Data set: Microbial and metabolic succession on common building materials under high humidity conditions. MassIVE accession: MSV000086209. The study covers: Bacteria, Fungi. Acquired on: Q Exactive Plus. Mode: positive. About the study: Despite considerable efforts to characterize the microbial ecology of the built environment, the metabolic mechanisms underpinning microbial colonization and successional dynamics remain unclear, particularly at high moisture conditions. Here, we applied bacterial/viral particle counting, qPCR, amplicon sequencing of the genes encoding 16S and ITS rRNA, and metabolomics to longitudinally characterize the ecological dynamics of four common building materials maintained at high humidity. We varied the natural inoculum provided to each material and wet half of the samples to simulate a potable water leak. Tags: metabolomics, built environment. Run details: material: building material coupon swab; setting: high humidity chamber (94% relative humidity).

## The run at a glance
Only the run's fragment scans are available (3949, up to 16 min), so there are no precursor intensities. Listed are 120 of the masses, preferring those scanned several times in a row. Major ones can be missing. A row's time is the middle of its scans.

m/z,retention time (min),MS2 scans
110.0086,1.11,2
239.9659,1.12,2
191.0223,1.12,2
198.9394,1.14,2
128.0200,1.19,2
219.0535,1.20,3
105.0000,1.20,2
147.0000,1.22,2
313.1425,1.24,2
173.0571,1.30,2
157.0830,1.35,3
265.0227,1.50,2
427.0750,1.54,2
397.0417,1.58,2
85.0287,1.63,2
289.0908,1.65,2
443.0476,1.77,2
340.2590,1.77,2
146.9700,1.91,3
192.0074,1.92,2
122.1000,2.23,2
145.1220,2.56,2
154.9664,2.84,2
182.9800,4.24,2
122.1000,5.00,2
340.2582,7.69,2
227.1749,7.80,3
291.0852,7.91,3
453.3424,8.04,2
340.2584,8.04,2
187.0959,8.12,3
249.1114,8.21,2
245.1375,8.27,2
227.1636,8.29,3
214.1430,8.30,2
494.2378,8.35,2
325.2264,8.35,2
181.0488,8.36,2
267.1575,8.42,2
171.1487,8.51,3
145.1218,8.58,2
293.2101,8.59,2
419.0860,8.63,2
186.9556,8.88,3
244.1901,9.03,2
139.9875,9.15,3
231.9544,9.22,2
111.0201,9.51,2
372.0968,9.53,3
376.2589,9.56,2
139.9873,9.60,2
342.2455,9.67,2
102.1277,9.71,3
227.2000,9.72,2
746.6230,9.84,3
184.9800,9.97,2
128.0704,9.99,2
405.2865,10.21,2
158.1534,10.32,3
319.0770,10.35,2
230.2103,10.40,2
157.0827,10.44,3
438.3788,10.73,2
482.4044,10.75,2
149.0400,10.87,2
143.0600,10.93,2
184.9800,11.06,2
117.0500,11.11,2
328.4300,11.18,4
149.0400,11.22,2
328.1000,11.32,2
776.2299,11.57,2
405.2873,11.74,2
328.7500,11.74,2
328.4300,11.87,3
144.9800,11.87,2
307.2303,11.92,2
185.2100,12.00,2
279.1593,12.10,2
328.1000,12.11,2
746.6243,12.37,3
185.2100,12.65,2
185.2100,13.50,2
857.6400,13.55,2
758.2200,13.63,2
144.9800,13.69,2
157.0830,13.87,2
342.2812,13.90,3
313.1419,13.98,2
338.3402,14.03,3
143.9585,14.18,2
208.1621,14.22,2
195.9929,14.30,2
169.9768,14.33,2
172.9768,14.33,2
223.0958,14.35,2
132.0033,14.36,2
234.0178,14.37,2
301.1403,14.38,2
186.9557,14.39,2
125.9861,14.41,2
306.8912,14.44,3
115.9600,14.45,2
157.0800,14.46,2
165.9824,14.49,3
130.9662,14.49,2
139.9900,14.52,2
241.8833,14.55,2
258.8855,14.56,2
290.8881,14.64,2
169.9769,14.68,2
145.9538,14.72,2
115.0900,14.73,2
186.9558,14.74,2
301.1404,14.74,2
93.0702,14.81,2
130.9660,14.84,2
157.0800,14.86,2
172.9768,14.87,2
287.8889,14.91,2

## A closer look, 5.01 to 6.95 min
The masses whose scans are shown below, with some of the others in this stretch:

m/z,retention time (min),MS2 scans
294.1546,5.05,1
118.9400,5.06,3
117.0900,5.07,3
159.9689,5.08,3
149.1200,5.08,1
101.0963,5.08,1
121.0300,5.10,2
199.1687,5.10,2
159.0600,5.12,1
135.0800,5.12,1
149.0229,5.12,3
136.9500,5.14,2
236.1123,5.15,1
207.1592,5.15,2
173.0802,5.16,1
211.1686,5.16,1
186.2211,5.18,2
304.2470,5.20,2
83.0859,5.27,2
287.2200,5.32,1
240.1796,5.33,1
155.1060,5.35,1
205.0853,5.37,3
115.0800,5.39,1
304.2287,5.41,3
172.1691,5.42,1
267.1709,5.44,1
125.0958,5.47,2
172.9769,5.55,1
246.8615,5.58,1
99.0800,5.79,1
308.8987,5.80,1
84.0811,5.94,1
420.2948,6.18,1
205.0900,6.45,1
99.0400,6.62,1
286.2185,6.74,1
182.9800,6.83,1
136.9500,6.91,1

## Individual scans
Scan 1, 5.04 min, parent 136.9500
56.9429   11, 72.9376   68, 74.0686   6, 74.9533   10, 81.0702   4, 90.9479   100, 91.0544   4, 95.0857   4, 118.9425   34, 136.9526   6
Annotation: Likely inorganic or metal-containing ion. (p = 0.80)

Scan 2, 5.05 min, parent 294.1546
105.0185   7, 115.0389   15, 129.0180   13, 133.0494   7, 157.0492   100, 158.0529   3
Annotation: Likely Triethyl citrate, CCOC(=O)CC(O)(CC(=O)OCC)C(=O)OCC (C12H20O7, [M+NH4]+). (p = 0.88). Likely class: Carboxylic acids and derivatives.
Possible structures for C12H20O7 [M+NH4]+ (probability): Triethyl citrate, CCOC(=O)CC(O)(CC(=O)OCC)C(=O)OCC, p=0.88; none of these, p=0.12
Peak formulas, by exact mass: 105.0185: C3H5O4+; 115.0389: C5H7O3+; 129.0180: C5H5O4+; 133.0494: C5H9O4+; 157.0492: C7H9O4+

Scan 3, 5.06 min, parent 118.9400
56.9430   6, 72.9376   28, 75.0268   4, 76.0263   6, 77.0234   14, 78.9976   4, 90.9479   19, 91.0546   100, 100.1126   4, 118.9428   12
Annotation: Unassigned.

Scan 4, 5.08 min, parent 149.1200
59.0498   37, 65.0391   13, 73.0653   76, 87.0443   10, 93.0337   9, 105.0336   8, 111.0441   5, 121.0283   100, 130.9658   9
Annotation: Not annotated.

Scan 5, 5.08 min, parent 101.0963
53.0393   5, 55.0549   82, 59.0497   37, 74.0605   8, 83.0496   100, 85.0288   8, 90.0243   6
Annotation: Ion C6H13O+, likely [M+H]+ of C6H12O; structure open. (p = 0.97).
Possible structures for C6H12O [M+H]+ (probability): 3-Hexen-1-ol, CCC=CCCO, p=0.27; 1-hexen-3-ol, C=CC(O)CCC, p=0.07; Methyl isobutyl ketone, CC(=O)CC(C)C, p=0.06; 3-Methyl-1-penten-3-ol, C=CC(C)(O)CC, p=0.05; none of these, p=0.55
Peak formulas, by exact mass: 53.0393: C4H5+; 55.0549: C4H7+ (C2H6O lost); 59.0497: C3H7O+ (C3H6 lost)

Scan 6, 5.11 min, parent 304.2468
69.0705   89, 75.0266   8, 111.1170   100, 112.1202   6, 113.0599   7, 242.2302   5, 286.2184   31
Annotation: Likely 2,2,4-Trimethyl-1,3-pentadienol diisobutyrate, CC(C)C(=O)OCC(C)(C)C(OC(=O)C(C)C)C(C)C (C16H30O4, [M+NH4]+). (p = 0.88). Likely class: Carboxylic acids and derivatives.
Possible structures for C16H30O4 [M+NH4]+ (probability): 2,2,4-Trimethyl-1,3-pentadienol diisobutyrate, CC(C)C(=O)OCC(C)(C)C(OC(=O)C(C)C)C(C)C, p=0.88; none of these, p=0.12
Peak formulas, by exact mass: 69.0705: C5H9+; 111.1170: C8H15+; 113.0599: C6H9O2+

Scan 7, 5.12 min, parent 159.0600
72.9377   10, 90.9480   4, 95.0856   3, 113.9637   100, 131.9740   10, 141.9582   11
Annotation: Likely inorganic or metal-containing ion. (p = 0.80)

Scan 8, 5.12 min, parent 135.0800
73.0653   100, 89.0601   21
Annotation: Composition C9H11O+; not identified further.

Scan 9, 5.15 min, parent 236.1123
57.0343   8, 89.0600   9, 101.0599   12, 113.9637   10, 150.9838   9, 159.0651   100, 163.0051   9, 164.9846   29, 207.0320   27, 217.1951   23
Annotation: [M+NH4]+ of C9H14O6; a weak lead is triacetin, CC(=O)OCC(COC(C)=O)OC(C)=O or something close to it. (p = 0.63).
Possible structures for C9H14O6 [M+NH4]+ (probability): triacetin, CC(=O)OCC(COC(C)=O)OC(C)=O, p=0.43; none of these, p=0.57
Peak formulas, by exact mass: 57.0343: C3H5O+; 89.0600: C4H9O2+; 101.0599: C5H9O2+; 159.0651: C7H11O4+ (C2H7NO2 lost)

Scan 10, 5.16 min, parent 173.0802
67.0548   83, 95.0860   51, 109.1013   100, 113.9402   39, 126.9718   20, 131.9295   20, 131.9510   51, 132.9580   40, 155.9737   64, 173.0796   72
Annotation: Best ion formula, uncertain: C8H13O4+.

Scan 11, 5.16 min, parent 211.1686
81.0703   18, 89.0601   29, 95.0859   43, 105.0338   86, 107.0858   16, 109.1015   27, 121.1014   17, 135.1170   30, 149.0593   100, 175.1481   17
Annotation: Ion C13H23O2+, likely [M+H]+ of C13H22O2; structure open.

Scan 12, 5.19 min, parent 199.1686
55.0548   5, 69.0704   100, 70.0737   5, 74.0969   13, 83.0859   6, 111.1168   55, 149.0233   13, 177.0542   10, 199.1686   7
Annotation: Ion C12H23O2+, likely [M+H]+ of C12H22O2; structure open. (p = 0.88).
Peak formulas, by exact mass: 55.0548: C4H7+; 69.0704: C5H9+; 83.0859: C6H11+; 111.1168: C8H15+ (C4H8O2 lost); 199.1686: C12H23O2+ (precursor)

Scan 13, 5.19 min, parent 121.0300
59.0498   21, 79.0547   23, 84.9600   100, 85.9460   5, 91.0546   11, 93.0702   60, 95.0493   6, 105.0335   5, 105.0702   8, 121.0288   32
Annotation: Best ion formula, uncertain: C7H5O2+. Some main peaks are unassigned, so the spectrum may be mixed.

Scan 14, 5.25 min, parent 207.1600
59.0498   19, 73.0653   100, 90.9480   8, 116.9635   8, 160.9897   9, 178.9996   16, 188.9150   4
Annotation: Ion C10H23O4+, likely [M+H]+ of C10H22O4; structure open. This scan alone may not settle the call. (p = 0.73).
Possible structures for C10H22O4 [M+H]+ (probability): COCC(C)OCC(C)OCC(C)O, p=0.30; 2-[2-(2-methoxypropoxy)propoxy]propan-1-ol, COC(C)COC(C)COC(C)CO, p=0.06; 1-[2-(2-methoxypropoxy)propoxy]propan-2-ol, COC(C)COC(C)COCC(C)O, p=0.03; none of these, p=0.61
Peak formulas, by exact mass: 59.0498: C3H7O+; 73.0653: C4H9O+

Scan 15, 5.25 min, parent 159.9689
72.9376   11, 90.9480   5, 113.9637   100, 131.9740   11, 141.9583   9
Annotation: Likely inorganic or metal-containing ion. (p = 0.80)

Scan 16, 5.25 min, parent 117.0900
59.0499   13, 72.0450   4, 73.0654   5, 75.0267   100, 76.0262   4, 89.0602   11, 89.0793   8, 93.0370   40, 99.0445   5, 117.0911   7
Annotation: Ion C6H13O2+, likely [M+H]+ of C6H12O2; structure open. Some main peaks are unassigned, so the spectrum may be mixed.

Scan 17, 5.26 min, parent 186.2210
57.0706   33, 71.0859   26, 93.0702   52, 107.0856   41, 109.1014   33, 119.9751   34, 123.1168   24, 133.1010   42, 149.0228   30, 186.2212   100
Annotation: Best ion formula, uncertain: C12H28N+. Some main peaks are unassigned, so the spectrum may be mixed.

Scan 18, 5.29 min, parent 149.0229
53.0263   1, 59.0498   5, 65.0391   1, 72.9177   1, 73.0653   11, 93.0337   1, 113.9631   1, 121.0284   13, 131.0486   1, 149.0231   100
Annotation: Composition C8H5O3+; not identified further. This scan alone may not settle the call.

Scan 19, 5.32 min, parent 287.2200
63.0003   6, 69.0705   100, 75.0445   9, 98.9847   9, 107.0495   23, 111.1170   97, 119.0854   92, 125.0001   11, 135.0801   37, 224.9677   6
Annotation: Likely 2,2,4-Trimethyl-1,3-pentadienol diisobutyrate, CC(C)C(=O)OCC(C)(C)C(OC(=O)C(C)C)C(C)C (C16H30O4, [M+H]+). (p = 0.79).
Possible structures for C16H30O4 [M+H]+ (probability): 2,2,4-Trimethyl-1,3-pentadienol diisobutyrate, CC(C)C(=O)OCC(C)(C)C(OC(=O)C(C)C)C(C)C, p=0.79; none of these, p=0.21
Peak formulas, by exact mass: 69.0705: C5H9+; 75.0445: C3H7O2+; 107.0495: C7H7O+; 111.1170: C8H15+; 119.0854: C9H11+; 135.0801: C9H11O+

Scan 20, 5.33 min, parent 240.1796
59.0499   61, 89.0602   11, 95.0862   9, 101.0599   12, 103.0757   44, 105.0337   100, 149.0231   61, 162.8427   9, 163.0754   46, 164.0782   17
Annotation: Composition C10H26NO5+; not identified further.

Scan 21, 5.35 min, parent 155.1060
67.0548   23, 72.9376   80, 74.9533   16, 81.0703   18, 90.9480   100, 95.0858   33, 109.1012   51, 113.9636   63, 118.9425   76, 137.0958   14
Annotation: Ion C9H15O2+, likely [M+H]+ of C9H14O2; structure open. Some main peaks are unassigned, so the spectrum may be mixed.

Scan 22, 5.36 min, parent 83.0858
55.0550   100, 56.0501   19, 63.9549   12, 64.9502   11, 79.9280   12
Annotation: Ion C6H11+, likely [M+H-H2O]+ of C6H12O; structure open. This scan alone may not settle the call. (p = 0.84).
Possible structures for C6H12O [M+H-H2O]+ (probability): 2-HEXEN-1-OL, CCCC=CCO, p=0.19; Cyclohexanol, OC1CCCCC1, p=0.06; 1-hexen-3-ol, C=CC(O)CCC, p=0.05; none of these, p=0.70
Peak formulas, by exact mass: 55.0550: C4H7+ (C2H4 lost)

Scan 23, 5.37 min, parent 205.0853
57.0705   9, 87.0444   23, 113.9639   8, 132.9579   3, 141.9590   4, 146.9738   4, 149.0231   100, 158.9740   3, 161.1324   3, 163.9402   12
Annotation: [M+H-H2O]+ of C12H14O4; probably Monobutyl phthalate, CCCCOC(=O)c1ccccc1C(=O)O or a near isomer. This scan alone may not settle the call. (p = 0.74).
Possible structures for C12H14O4 [M+H-H2O]+ (probability): Monobutyl phthalate, CCCCOC(=O)c1ccccc1C(=O)O, p=0.41; Diethyl phthalate, CCOC(=O)c1ccccc1C(=O)OCC, p=0.04; none of these, p=0.55
Peak formulas, by exact mass: 57.0705: C4H9+; 87.0444: C4H7O2+; 149.0231: C8H5O3+ (C4H8 lost)

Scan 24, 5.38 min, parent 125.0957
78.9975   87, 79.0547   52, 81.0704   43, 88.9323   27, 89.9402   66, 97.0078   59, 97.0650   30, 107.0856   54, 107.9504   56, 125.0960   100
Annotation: Composition C8H13O+; not identified further. This scan alone may not settle the call.

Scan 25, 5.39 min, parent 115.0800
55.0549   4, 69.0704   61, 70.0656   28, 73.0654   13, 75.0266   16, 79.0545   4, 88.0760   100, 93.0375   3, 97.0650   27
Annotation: Not annotated.

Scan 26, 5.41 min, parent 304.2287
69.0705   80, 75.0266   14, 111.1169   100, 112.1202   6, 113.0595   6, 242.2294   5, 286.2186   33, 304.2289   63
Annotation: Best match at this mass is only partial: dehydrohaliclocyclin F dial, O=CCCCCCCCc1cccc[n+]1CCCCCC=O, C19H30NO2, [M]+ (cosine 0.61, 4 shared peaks). Tentative formulas, best first: C16H34NO2S+, score 0.50. Top candidate: [M+H]+ of C16H33NO2S. If C16H34NO2S+: fragments: 286.2186 C16H32NOS+, 113.0595 C6H9O2+, 111.1169 C8H15+, 75.0266 C3H7S+, 69.0705 C5H9+. Precursor loses H2O to 286.2186.

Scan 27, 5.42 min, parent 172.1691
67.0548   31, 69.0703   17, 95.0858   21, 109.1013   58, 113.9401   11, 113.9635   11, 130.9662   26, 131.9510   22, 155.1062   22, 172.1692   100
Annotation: Best ion formula, uncertain: C10H22NO+.

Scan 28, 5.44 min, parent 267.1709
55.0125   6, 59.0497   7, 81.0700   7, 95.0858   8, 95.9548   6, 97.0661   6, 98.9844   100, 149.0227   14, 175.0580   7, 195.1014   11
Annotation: [M+H]+ of C12H27O4P; best candidate, uncertain: Tributyl phosphate, CCCCOP(=O)(OCCCC)OCCCC. The call may need more than this one scan. (p = 0.58).
Possible structures for C12H27O4P [M+H]+ (probability): Tributyl phosphate, CCCCOP(=O)(OCCCC)OCCCC, p=0.58; Triisobutyl phosphate, CC(C)COP(=O)(OCC(C)C)OCC(C)C, p=0.06; none of these, p=0.36
Peak formulas, by exact mass: 59.0497: C3H7O+; 81.0700: C6H9+; 95.0858: C7H11+; 98.9844: H4O4P+

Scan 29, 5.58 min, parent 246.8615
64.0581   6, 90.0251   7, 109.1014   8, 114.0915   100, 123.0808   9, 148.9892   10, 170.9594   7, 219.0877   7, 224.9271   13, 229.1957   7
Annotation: No confident match or formula.

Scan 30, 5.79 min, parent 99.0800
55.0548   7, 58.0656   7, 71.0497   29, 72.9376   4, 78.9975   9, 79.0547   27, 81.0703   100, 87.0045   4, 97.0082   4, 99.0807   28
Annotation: Ion C6H11O+, likely [M+H]+ of C6H10O; structure open. (p = 0.76).
Possible structures for C6H10O [M+H]+ (probability): Cyclohexanone, O=C1CCCCC1, p=0.12; 3-methylcyclopentanone, CC1CCC(=O)C1, p=0.08; 4-hexen-3-one, CC=CC(=O)CC, p=0.07; none of these, p=0.73
Peak formulas, by exact mass: 55.0548: C4H7+ (C2H4O lost); 71.0497: C4H7O+ (C2H4 lost); 81.0703: C6H9+ (H2O lost); 99.0807: C6H11O+ (precursor)

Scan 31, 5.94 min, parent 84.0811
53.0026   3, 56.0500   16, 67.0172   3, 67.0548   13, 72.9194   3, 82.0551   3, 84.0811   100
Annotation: Ion C5H10N+, likely [M+H]+ of C5H9N; structure open. (p = 0.70).
Possible structures for C5H9N [M+H]+ (probability): 2-Methylbutyronitrile, CCC(C)C#N, p=0.13; 2-ethylidenecyclopropan-1-amine, CC=C1CC1N, p=0.06; 2-methyl-3-methylideneazetidine, C=C1CNC1C, p=0.06; 2,4-dimethyl-1,2-dihydroazete, CC1=CC(C)N1, p=0.04; N-(1-methylcyclopropyl)methanimine, C=NC1(C)CC1, p=0.04; none of these, p=0.67
Peak formulas, by exact mass: 56.0500: C3H6N+ (C2H4 lost); 67.0548: C5H7+ (NH3 lost); 84.0811: C5H10N+ (precursor)

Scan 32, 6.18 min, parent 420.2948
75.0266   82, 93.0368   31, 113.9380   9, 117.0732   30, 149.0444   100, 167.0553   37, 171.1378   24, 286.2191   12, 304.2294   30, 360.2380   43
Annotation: Tentative formulas, best first: C22H46NO2S2+, score 0.74. Top candidate: [M+H]+ of C22H45NO2S2. If C22H46NO2S2+: assigned ions: 360.2380 C19H38NOS2+, 304.2294 C16H34NO2S+, 286.2191 C16H32NOS+, 171.1378 C10H19O2+, 167.0553 C6H15OS2+, 149.0444 C6H13S2+, 117.0732 C6H13S+, 93.0368 C3H9OS+, 75.0266 C3H7S+.

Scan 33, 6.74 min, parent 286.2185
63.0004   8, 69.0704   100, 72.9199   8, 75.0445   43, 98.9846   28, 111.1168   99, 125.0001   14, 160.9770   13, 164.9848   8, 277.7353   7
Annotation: Fragments with one fitting formula: 111.1168 C8H15+, 75.0445 C3H7O2+, 69.0704 C5H9+.

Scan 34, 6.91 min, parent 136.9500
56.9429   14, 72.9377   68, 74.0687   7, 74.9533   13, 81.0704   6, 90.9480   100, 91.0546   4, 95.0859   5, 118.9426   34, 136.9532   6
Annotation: Likely inorganic or metal-containing ion. (p = 0.80)

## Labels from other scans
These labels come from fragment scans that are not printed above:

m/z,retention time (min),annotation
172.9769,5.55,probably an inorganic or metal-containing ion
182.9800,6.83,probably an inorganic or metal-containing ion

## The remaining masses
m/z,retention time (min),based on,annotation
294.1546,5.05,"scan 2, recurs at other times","likely Triethyl citrate, C12H20O7 [M+NH4]+, usually a lab contaminant (perhaps background, or a peak's tail)"
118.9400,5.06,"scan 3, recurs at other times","no label (perhaps background, or a peak's tail)"
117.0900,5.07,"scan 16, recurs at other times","probably C6H12O2 [M+H]+ (the spectrum may be mixed) (perhaps background, or a peak's tail)"
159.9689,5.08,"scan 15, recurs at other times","probably an inorganic or metal-containing ion (perhaps background, or a peak's tail)"
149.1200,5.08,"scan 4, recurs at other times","no label (perhaps background, or a peak's tail)"
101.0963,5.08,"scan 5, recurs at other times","probably C6H12O [M+H]+ (perhaps background, or a peak's tail)"
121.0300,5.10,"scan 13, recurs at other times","tentatively C7H5O2+ (the spectrum may be mixed) (perhaps background, or a peak's tail)"
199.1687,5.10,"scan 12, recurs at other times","probably C12H22O2 [M+H]+ (perhaps background, or a peak's tail)"
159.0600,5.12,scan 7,probably an inorganic or metal-containing ion
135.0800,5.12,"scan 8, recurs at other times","probably C9H11O+ (perhaps background, or a peak's tail)"
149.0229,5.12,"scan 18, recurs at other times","probably C8H5O3+ (perhaps background, or a peak's tail)"
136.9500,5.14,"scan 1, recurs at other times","probably an inorganic or metal-containing ion (perhaps background, or a peak's tail)"
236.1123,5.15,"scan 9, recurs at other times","tentatively triacetin or an isomer, C9H14O6 [M+NH4]+ (perhaps background, or a peak's tail)"
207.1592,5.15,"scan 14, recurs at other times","probably C10H22O4 [M+H]+ (perhaps background, or a peak's tail)"
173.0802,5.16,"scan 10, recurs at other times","tentatively C8H13O4+ (perhaps background, or a peak's tail)"
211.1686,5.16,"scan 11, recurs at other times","probably C13H22O2 [M+H]+ (perhaps background, or a peak's tail)"
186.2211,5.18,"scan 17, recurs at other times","tentatively C12H28N+ (the spectrum may be mixed) (perhaps background, or a peak's tail)"
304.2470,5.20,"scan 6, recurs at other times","likely 2,2,4-Trimethyl-1,3-pentadienol diisobutyrate, C16H30O4 [M+NH4]+, usually a lab contaminant (perhaps background, or a peak's tail)"
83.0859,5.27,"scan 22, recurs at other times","probably C6H12O [M+H-H2O]+ (perhaps background, or a peak's tail)"
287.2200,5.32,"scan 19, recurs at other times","likely 2,2,4-Trimethyl-1,3-pentadienol diisobutyrate, C16H30O4 [M+H]+, usually a lab contaminant (perhaps background, or a peak's tail)"
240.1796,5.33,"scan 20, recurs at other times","probably C10H26NO5+ (perhaps background, or a peak's tail)"
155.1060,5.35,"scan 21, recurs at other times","probably C9H14O2 [M+H]+ (the spectrum may be mixed) (perhaps background, or a peak's tail)"
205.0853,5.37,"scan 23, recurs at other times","likely Monobutyl phthalate or an isomer, C12H14O4 [M+H-H2O]+, usually a lab contaminant (perhaps background, or a peak's tail)"
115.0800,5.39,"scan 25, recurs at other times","no label (perhaps background, or a peak's tail)"
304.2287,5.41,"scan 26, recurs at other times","no label (perhaps background, or a peak's tail)"
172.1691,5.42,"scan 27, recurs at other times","tentatively C10H22NO+ (perhaps background, or a peak's tail)"
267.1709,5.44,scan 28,"tentatively Tributyl phosphate, C12H27O4P [M+H]+, usually a lab contaminant"
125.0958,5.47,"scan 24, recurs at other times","probably C8H13O+ (perhaps background, or a peak's tail)"
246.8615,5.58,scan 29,no label
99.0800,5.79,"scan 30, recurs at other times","probably C6H10O [M+H]+ (perhaps background, or a peak's tail)"
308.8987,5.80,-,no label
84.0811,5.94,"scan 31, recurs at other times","probably C5H9N [M+H]+ (perhaps background, or a peak's tail)"
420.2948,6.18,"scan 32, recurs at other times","no label (perhaps background, or a peak's tail)"
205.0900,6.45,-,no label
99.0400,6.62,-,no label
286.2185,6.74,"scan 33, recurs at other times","no label (perhaps background, or a peak's tail)"
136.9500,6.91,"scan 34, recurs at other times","probably an inorganic or metal-containing ion (perhaps background, or a peak's tail)"